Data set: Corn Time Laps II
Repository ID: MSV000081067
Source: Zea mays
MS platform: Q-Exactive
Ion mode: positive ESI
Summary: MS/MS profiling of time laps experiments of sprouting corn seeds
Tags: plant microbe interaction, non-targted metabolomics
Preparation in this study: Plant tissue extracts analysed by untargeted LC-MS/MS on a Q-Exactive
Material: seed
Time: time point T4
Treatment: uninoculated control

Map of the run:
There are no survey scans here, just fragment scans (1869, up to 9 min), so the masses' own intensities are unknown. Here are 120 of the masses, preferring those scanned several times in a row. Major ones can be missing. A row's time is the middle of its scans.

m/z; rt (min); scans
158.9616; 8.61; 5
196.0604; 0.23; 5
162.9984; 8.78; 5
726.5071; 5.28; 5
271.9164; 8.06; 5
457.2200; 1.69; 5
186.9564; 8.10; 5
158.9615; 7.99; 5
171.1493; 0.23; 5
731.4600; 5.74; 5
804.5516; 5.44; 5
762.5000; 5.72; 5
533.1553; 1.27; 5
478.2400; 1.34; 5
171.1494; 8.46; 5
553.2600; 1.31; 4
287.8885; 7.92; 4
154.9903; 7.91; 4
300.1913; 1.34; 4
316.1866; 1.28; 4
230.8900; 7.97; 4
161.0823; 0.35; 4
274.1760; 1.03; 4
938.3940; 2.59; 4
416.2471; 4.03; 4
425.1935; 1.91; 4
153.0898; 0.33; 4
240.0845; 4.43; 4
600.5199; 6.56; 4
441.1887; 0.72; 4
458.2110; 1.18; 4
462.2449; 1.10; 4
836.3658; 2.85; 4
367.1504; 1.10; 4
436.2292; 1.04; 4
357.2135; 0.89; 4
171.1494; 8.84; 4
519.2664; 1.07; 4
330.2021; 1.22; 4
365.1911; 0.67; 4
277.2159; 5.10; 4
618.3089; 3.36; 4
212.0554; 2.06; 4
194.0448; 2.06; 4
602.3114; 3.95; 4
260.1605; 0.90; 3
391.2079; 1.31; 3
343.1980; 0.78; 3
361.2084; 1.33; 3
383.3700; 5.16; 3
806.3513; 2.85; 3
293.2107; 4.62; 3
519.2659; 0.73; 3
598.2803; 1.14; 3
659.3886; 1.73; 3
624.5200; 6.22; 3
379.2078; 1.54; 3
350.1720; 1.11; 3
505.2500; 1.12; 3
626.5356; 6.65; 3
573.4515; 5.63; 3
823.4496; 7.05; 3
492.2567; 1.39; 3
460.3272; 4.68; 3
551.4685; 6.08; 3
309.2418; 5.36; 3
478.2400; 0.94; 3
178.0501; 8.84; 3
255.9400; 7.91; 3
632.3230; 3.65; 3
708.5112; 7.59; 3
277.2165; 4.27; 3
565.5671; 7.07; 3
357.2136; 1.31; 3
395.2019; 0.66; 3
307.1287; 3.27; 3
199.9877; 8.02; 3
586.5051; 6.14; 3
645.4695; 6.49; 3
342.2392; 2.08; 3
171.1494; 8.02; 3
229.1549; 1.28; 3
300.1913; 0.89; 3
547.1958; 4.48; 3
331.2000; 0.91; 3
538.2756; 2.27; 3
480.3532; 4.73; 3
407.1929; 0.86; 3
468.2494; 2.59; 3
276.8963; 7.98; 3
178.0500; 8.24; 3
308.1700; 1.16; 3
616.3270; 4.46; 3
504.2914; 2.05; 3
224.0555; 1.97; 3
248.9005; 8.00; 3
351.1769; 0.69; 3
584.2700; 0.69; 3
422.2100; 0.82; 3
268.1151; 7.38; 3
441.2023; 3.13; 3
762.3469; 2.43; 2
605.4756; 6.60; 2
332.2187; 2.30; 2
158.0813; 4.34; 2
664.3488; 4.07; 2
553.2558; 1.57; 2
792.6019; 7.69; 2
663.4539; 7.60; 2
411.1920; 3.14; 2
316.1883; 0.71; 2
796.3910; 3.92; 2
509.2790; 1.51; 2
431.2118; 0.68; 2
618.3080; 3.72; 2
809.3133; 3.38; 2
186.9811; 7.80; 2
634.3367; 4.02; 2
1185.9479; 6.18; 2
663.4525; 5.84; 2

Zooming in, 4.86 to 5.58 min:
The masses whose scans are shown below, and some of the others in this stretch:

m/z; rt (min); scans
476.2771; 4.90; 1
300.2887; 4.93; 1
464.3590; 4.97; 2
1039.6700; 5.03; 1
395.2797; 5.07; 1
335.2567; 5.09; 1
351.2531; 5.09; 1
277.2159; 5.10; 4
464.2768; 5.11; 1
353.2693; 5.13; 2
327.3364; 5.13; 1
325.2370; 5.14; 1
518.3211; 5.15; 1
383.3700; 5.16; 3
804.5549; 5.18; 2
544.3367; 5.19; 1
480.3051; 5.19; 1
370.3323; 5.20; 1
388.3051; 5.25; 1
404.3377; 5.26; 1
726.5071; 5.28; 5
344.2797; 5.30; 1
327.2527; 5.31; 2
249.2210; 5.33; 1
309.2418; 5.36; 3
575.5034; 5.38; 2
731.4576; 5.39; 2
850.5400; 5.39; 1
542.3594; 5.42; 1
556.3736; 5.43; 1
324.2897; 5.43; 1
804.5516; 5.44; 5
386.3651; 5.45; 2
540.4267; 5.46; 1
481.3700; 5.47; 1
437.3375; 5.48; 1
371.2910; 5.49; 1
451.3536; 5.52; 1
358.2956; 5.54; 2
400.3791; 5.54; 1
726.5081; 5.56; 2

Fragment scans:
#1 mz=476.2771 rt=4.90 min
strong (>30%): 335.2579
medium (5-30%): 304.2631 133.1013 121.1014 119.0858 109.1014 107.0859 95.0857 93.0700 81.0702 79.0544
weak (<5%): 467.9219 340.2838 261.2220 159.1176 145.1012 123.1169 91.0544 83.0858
lysophosphatidylethanolamine; LPE 18:3; C23H42NO7P; [M+H]+.
Peak formulas, by exact mass: 79.0544 C6H7+; 81.0702 C6H9+; 91.0544 C7H7+; 93.0700 C7H9+; 95.0857 C7H11+; 107.0859 C8H11+; 109.1014 C8H13+; 119.0858 C9H11+; 121.1014 C9H13+; 133.1013 C10H13+; 304.2631 C20H34NO+; 335.2579 C21H35O3+; 340.2838 C20H38NO3+

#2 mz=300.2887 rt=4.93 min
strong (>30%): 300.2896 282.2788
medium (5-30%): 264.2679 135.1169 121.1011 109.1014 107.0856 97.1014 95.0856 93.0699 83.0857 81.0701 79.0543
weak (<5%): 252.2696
Ion formula C18H38NO2+; adduct and structure open. Confidence 1.00.
Peak formulas, by exact mass: 79.0543 C6H7+; 81.0701 C6H9+; 83.0857 C6H11+; 93.0699 C7H9+; 95.0856 C7H11+; 97.1014 C7H13+; 107.0856 C8H11+; 109.1014 C8H13+; 121.1011 C9H13+; 135.1169 C10H15+; 264.2679 C18H34N+ loss of 2 H2O; 282.2788 C18H36NO+ loss of H2O; 300.2896 C18H38NO2+ (precursor)

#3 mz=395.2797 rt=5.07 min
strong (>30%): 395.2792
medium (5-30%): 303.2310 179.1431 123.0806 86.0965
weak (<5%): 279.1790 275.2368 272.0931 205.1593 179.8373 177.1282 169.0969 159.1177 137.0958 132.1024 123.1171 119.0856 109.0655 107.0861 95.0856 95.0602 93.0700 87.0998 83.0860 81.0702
Low-mass fragments fit 86.0965 C5H12N+, 81.0702 C6H9+. Commonly read as 86.0965 (leucine or isoleucine immonium), though other structures fit.

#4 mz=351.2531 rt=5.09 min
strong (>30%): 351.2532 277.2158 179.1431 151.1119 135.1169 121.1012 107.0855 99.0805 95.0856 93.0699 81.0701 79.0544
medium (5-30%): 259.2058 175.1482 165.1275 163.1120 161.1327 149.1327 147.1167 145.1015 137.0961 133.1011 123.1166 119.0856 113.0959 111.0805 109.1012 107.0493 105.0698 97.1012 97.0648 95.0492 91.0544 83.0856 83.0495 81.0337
Level 3: related to FA 18:3;O, with +C3H4O (+56.0262 Da). Ion C21H35O4+, neutral C21H34O4. The link is tentative.
Peak formulas, by exact mass: 79.0544 C6H7+; 81.0701 C6H9+; 83.0495 C5H7O+; 83.0856 C6H11+; 91.0544 C7H7+; 93.0699 C7H9+; 95.0492 C6H7O+; 95.0856 C7H11+; 97.0648 C6H9O+; 97.1012 C7H13+; 99.0805 C6H11O+; 105.0698 C8H9+; 107.0493 C7H7O+; 107.0855 C8H11+; 109.1012 C8H13+; 111.0805 C7H11O+; 119.0856 C9H11+; 121.1012 C9H13+; 123.1166 C9H15+; 133.1011 C10H13+; 135.1169 C10H15+; 137.0961 C9H13O+; 145.1015 C11H13+; 147.1167 C11H15+; 149.1327 C11H17+; 151.1119 C10H15O+; 161.1327 C12H17+; 163.1120 C11H15O+; 165.1275 C11H17O+; 175.1482 C13H19+; 179.1431 C12H19O+; 277.2158 C18H29O2+ loss of C3H6O2; 351.2532 C21H35O4+ (precursor)

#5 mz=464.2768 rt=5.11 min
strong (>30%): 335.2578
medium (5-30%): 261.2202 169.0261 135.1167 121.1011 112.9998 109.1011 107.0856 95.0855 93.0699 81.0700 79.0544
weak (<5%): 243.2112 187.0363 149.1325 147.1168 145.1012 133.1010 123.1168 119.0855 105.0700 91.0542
C22H43NO7P+; most likely C22H39O7P as [M+NH4]+. No structure assigned. Confidence 0.98. Class: Glycerophospholipids.
Peak formulas, by exact mass: 79.0544 C6H7+; 81.0700 C6H9+; 91.0542 C7H7+; 93.0699 C7H9+; 95.0855 C7H11+; 107.0856 C8H11+; 109.1011 C8H13+; 112.9998 CH6O4P+; 121.1011 C9H13+; 135.1167 C10H15+; 149.1325 C11H17+; 169.0261 C4H10O5P+; 243.2112 C18H27+; 261.2202 C18H29O+; 335.2578 C21H35O3+
Structure candidates for C22H39O7P [M+NH4]+, most likely first: 16% CCC=CCC=CCC=CCCCCCCCC(=O)OCC(O)COP(=O)(O)OC (in silico); 3% CCC=CCC=CCC=CCCCCCCCC(=O)OC(CO)COP(=O)(O)OC (in silico); 81% other

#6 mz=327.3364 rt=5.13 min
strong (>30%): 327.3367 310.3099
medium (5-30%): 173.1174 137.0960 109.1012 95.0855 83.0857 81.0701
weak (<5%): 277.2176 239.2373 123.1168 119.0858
C20H43N2O+; most likely C20H42N2O as [M+H]+. No structure assigned. Confidence 0.97.
Peak formulas, by exact mass: 81.0701 C6H9+; 83.0857 C6H11+; 95.0855 C7H11+; 109.1012 C8H13+; 137.0960 C9H13O+; 310.3099 C20H40NO+ loss of NH3; 327.3367 C20H43N2O+ (precursor)

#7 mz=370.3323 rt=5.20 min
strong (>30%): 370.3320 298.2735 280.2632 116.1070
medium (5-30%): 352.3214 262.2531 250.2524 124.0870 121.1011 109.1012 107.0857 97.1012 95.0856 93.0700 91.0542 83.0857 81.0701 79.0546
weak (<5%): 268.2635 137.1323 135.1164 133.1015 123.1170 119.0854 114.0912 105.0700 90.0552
Ion formula C22H44NO3+; adduct and structure open. Confidence 0.98.
Peak formulas, by exact mass: 79.0546 C6H7+; 81.0701 C6H9+; 83.0857 C6H11+; 90.0552 C3H8NO2+; 91.0542 C7H7+; 93.0700 C7H9+; 95.0856 C7H11+; 97.1012 C7H13+; 107.0857 C8H11+; 109.1012 C8H13+; 114.0912 C6H12NO+; 116.1070 C6H14NO+; 119.0854 C9H11+; 121.1011 C9H13+; 123.1170 C9H15+; 133.1015 C10H13+; 135.1164 C10H15+; 250.2524 C17H32N+; 268.2635 C17H34NO+; 280.2632 C18H34NO+ loss of C4H10O2; 298.2735 C18H36NO2+ loss of C4H8O; 352.3214 C22H42NO2+ loss of H2O; 370.3320 C22H44NO3+ (precursor)

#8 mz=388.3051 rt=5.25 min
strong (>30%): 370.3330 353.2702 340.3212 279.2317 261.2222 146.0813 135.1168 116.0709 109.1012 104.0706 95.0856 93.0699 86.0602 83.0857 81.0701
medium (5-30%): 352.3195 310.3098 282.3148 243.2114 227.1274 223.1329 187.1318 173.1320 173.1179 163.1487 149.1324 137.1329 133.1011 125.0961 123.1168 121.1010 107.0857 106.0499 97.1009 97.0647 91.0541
Ion formula C21H42NO5+; adduct and structure open. Confidence 0.99.
Peak formulas, by exact mass: 81.0701 C6H9+; 83.0857 C6H11+; 91.0541 C7H7+; 93.0699 C7H9+; 95.0856 C7H11+; 97.0647 C6H9O+; 97.1009 C7H13+; 107.0857 C8H11+; 109.1012 C8H13+; 121.1010 C9H13+; 123.1168 C9H15+; 125.0961 C8H13O+; 133.1011 C10H13+; 135.1168 C10H15+; 137.1329 C10H17+; 149.1324 C11H17+; 163.1487 C12H19+; 173.1179 C9H17O3+; 173.1320 C13H17+; 243.2114 C18H27+; 261.2222 C18H29O+; 279.2317 C18H31O2+; 282.3148 C19H40N+; 310.3098 C20H40NO+ loss of CH2O4; 353.2702 C21H37O4+ loss of H2O + NH3

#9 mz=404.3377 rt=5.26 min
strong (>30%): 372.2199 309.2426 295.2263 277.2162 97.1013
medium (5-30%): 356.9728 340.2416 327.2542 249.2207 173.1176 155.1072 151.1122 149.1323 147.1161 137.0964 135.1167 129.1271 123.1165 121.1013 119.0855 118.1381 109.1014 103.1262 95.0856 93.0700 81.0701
Formula candidates: C22H46NO5+ 0.22. Low-mass fragments fit 173.1176 C9H17O3+, 155.1072 C9H15O2+, 151.1122 C10H15O+, 149.1323 C11H17+, 147.1161 C11H15+, 137.0964 C9H13O+, 135.1167 C10H15+, 123.1165 C9H15+, 121.1013 C9H13+, 119.0855 C9H11+, 109.1014 C8H13+, 97.1013 C7H13+, 95.0856 C7H11+, 93.0700 C7H9+, 81.0701 C6H9+.

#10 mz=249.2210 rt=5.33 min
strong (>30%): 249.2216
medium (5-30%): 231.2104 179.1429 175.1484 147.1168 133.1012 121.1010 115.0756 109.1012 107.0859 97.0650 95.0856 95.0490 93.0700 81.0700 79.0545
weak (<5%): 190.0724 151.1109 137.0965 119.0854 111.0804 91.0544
Ion formula C17H29O+; adduct and structure open. Confidence 1.00.
Peak formulas, by exact mass: 79.0545 C6H7+; 81.0700 C6H9+; 91.0544 C7H7+; 93.0700 C7H9+; 95.0490 C6H7O+; 95.0856 C7H11+; 97.0650 C6H9O+; 107.0859 C8H11+; 109.1012 C8H13+; 111.0804 C7H11O+; 119.0854 C9H11+; 121.1010 C9H13+; 133.1012 C10H13+; 137.0965 C9H13O+; 147.1168 C11H15+; 151.1109 C10H15O+ loss of C7H14; 175.1484 C13H19+ loss of C4H10O; 179.1429 C12H19O+ loss of C5H10; 231.2104 C17H27+ loss of H2O; 249.2216 C17H29O+ (precursor)

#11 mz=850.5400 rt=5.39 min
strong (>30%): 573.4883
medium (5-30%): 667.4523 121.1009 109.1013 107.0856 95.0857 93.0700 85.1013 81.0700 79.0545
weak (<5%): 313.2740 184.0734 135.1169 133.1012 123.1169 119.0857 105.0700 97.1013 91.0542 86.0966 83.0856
[M+NH4]+ of PI 34:3, C43H77O13P (rule-based lipid annotation).
Peak formulas, by exact mass: 79.0545 C6H7+; 81.0700 C6H9+; 83.0856 C6H11+; 85.1013 C6H13+; 91.0542 C7H7+; 93.0700 C7H9+; 95.0857 C7H11+; 107.0856 C8H11+; 109.1013 C8H13+; 121.1009 C9H13+; 135.1169 C10H15+; 573.4883 C37H65O4+; 667.4523 C34H68O10P+

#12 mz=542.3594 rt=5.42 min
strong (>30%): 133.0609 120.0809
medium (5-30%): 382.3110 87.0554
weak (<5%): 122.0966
C31H48N3O5+; most likely C31H47N3O5 as [M+H]+. No structure assigned. Confidence 0.92.
Peak formulas, by exact mass: 87.0554 C3H7N2O+; 120.0809 C8H10N+; 133.0609 C4H9N2O3+; 382.3110 C26H40NO+
Structure candidates for C31H47N3O5 [M+H]+, most likely first: 16% CCCCCC=CCC=CCCCCCCCC(=O)NC(Cc1ccccc1)C(=O)NC(CC(N)=O)C(=O)O (in silico); 5% CCCCCC=CCC=CCCCCCCCC(=O)NC(CC(N)=O)C(=O)NC(Cc1ccccc1)C(=O)O (in silico); 79% other

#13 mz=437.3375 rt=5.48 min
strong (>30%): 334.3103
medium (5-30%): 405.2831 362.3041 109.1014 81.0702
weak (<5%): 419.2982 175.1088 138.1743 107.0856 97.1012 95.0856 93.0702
C25H45N2O4+; most likely C25H44N2O4 as [M+H]+. No structure assigned. Confidence 0.94.
Peak formulas, by exact mass: 81.0702 C6H9+; 95.0856 C7H11+; 109.1014 C8H13+; 175.1088 C7H15N2O3+; 334.3103 C22H40NO+; 362.3041 C23H40NO2+ loss of C2H5NO2
Structure candidates for C25H44N2O4 [M+H]+, most likely first: 15% CCCCCC=CCC=CCCCCCCCC(=O)NC(C(=O)NCC(=O)O)C(C)C (in silico); 85% other

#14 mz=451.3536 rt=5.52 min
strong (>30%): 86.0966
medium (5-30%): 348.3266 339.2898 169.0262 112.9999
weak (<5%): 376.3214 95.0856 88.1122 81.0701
C26H47N2O4+; most likely C26H46N2O4 as [M+H]+. No structure assigned. Confidence 0.93. Class: Carboxylic acids and derivatives.
Peak formulas, by exact mass: 86.0966 C5H12N+; 339.2898 C21H39O3+; 348.3266 C23H42NO+

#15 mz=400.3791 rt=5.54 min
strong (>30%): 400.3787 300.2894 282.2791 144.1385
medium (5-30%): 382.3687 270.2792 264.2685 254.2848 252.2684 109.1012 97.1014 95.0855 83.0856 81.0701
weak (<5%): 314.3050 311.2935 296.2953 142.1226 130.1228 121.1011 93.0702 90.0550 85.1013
C24H50NO3+; most likely C24H49NO3 as [M+H]+. No structure assigned. Confidence 0.80.
Peak formulas, by exact mass: 81.0701 C6H9+; 83.0856 C6H11+; 93.0702 C7H9+; 95.0855 C7H11+; 97.1014 C7H13+; 109.1012 C8H13+; 144.1385 C8H18NO+; 252.2684 C17H34N+; 254.2848 C17H36N+; 270.2792 C17H36NO+; 282.2791 C18H36NO+; 296.2953 C19H38NO+; 300.2894 C18H38NO2+; 314.3050 C19H40NO2+ loss of C5H10O; 382.3687 C24H48NO2+ loss of H2O; 400.3787 C24H50NO3+ (precursor)

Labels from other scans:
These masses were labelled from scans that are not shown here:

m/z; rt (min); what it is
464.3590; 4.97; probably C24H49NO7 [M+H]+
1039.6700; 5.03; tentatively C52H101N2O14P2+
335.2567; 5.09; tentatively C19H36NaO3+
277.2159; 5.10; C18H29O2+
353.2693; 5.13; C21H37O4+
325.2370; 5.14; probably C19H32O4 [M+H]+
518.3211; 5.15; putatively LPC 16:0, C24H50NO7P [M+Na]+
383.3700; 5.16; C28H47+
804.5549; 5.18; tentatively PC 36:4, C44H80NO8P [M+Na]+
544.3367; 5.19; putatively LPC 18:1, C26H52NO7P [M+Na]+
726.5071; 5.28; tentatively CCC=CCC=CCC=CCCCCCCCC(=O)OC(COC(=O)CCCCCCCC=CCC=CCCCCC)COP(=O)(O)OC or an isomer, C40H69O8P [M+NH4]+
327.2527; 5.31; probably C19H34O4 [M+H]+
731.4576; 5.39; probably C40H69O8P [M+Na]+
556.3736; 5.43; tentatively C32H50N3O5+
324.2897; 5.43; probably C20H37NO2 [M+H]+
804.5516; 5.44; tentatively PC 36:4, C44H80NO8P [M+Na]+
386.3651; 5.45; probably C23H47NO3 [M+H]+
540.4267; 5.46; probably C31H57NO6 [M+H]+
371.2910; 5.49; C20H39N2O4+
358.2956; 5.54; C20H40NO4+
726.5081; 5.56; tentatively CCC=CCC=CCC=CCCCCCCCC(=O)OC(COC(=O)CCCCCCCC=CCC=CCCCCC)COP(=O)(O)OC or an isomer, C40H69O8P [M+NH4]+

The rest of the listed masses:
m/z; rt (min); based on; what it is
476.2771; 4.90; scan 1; LPE 18:3, C23H42NO7P [M+H]+
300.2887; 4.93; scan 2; C18H38NO2+
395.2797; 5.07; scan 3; unknown
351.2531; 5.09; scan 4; C21H35O4+
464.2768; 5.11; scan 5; probably C22H39O7P [M+NH4]+
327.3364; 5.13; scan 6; probably C20H42N2O [M+H]+
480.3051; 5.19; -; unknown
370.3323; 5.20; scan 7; C22H44NO3+
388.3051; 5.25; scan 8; C21H42NO5+
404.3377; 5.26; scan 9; unknown
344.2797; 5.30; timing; probably [M+NH4]+ of the molecule that gives 327.2527 (C19H34O4)
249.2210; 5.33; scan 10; C17H29O+
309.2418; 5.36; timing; probably [M+H-H2O]+ of the molecule that gives 327.2527 (C19H34O4)
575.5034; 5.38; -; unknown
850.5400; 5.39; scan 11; PI 34:3, C43H77O13P [M+NH4]+
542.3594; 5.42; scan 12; probably C31H47N3O5 [M+H]+
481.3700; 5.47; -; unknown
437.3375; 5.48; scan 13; probably C25H44N2O4 [M+H]+
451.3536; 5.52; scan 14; probably C26H46N2O4 [M+H]+
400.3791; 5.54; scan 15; probably C24H49NO3 [M+H]+

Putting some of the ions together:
- At 5.31 min, 3 masses probably come from one molecule, C19H34O4: 327.2527 [M+H]+, 344.2797 [M+NH4]+ and 309.2418 [M+H-H2O]+.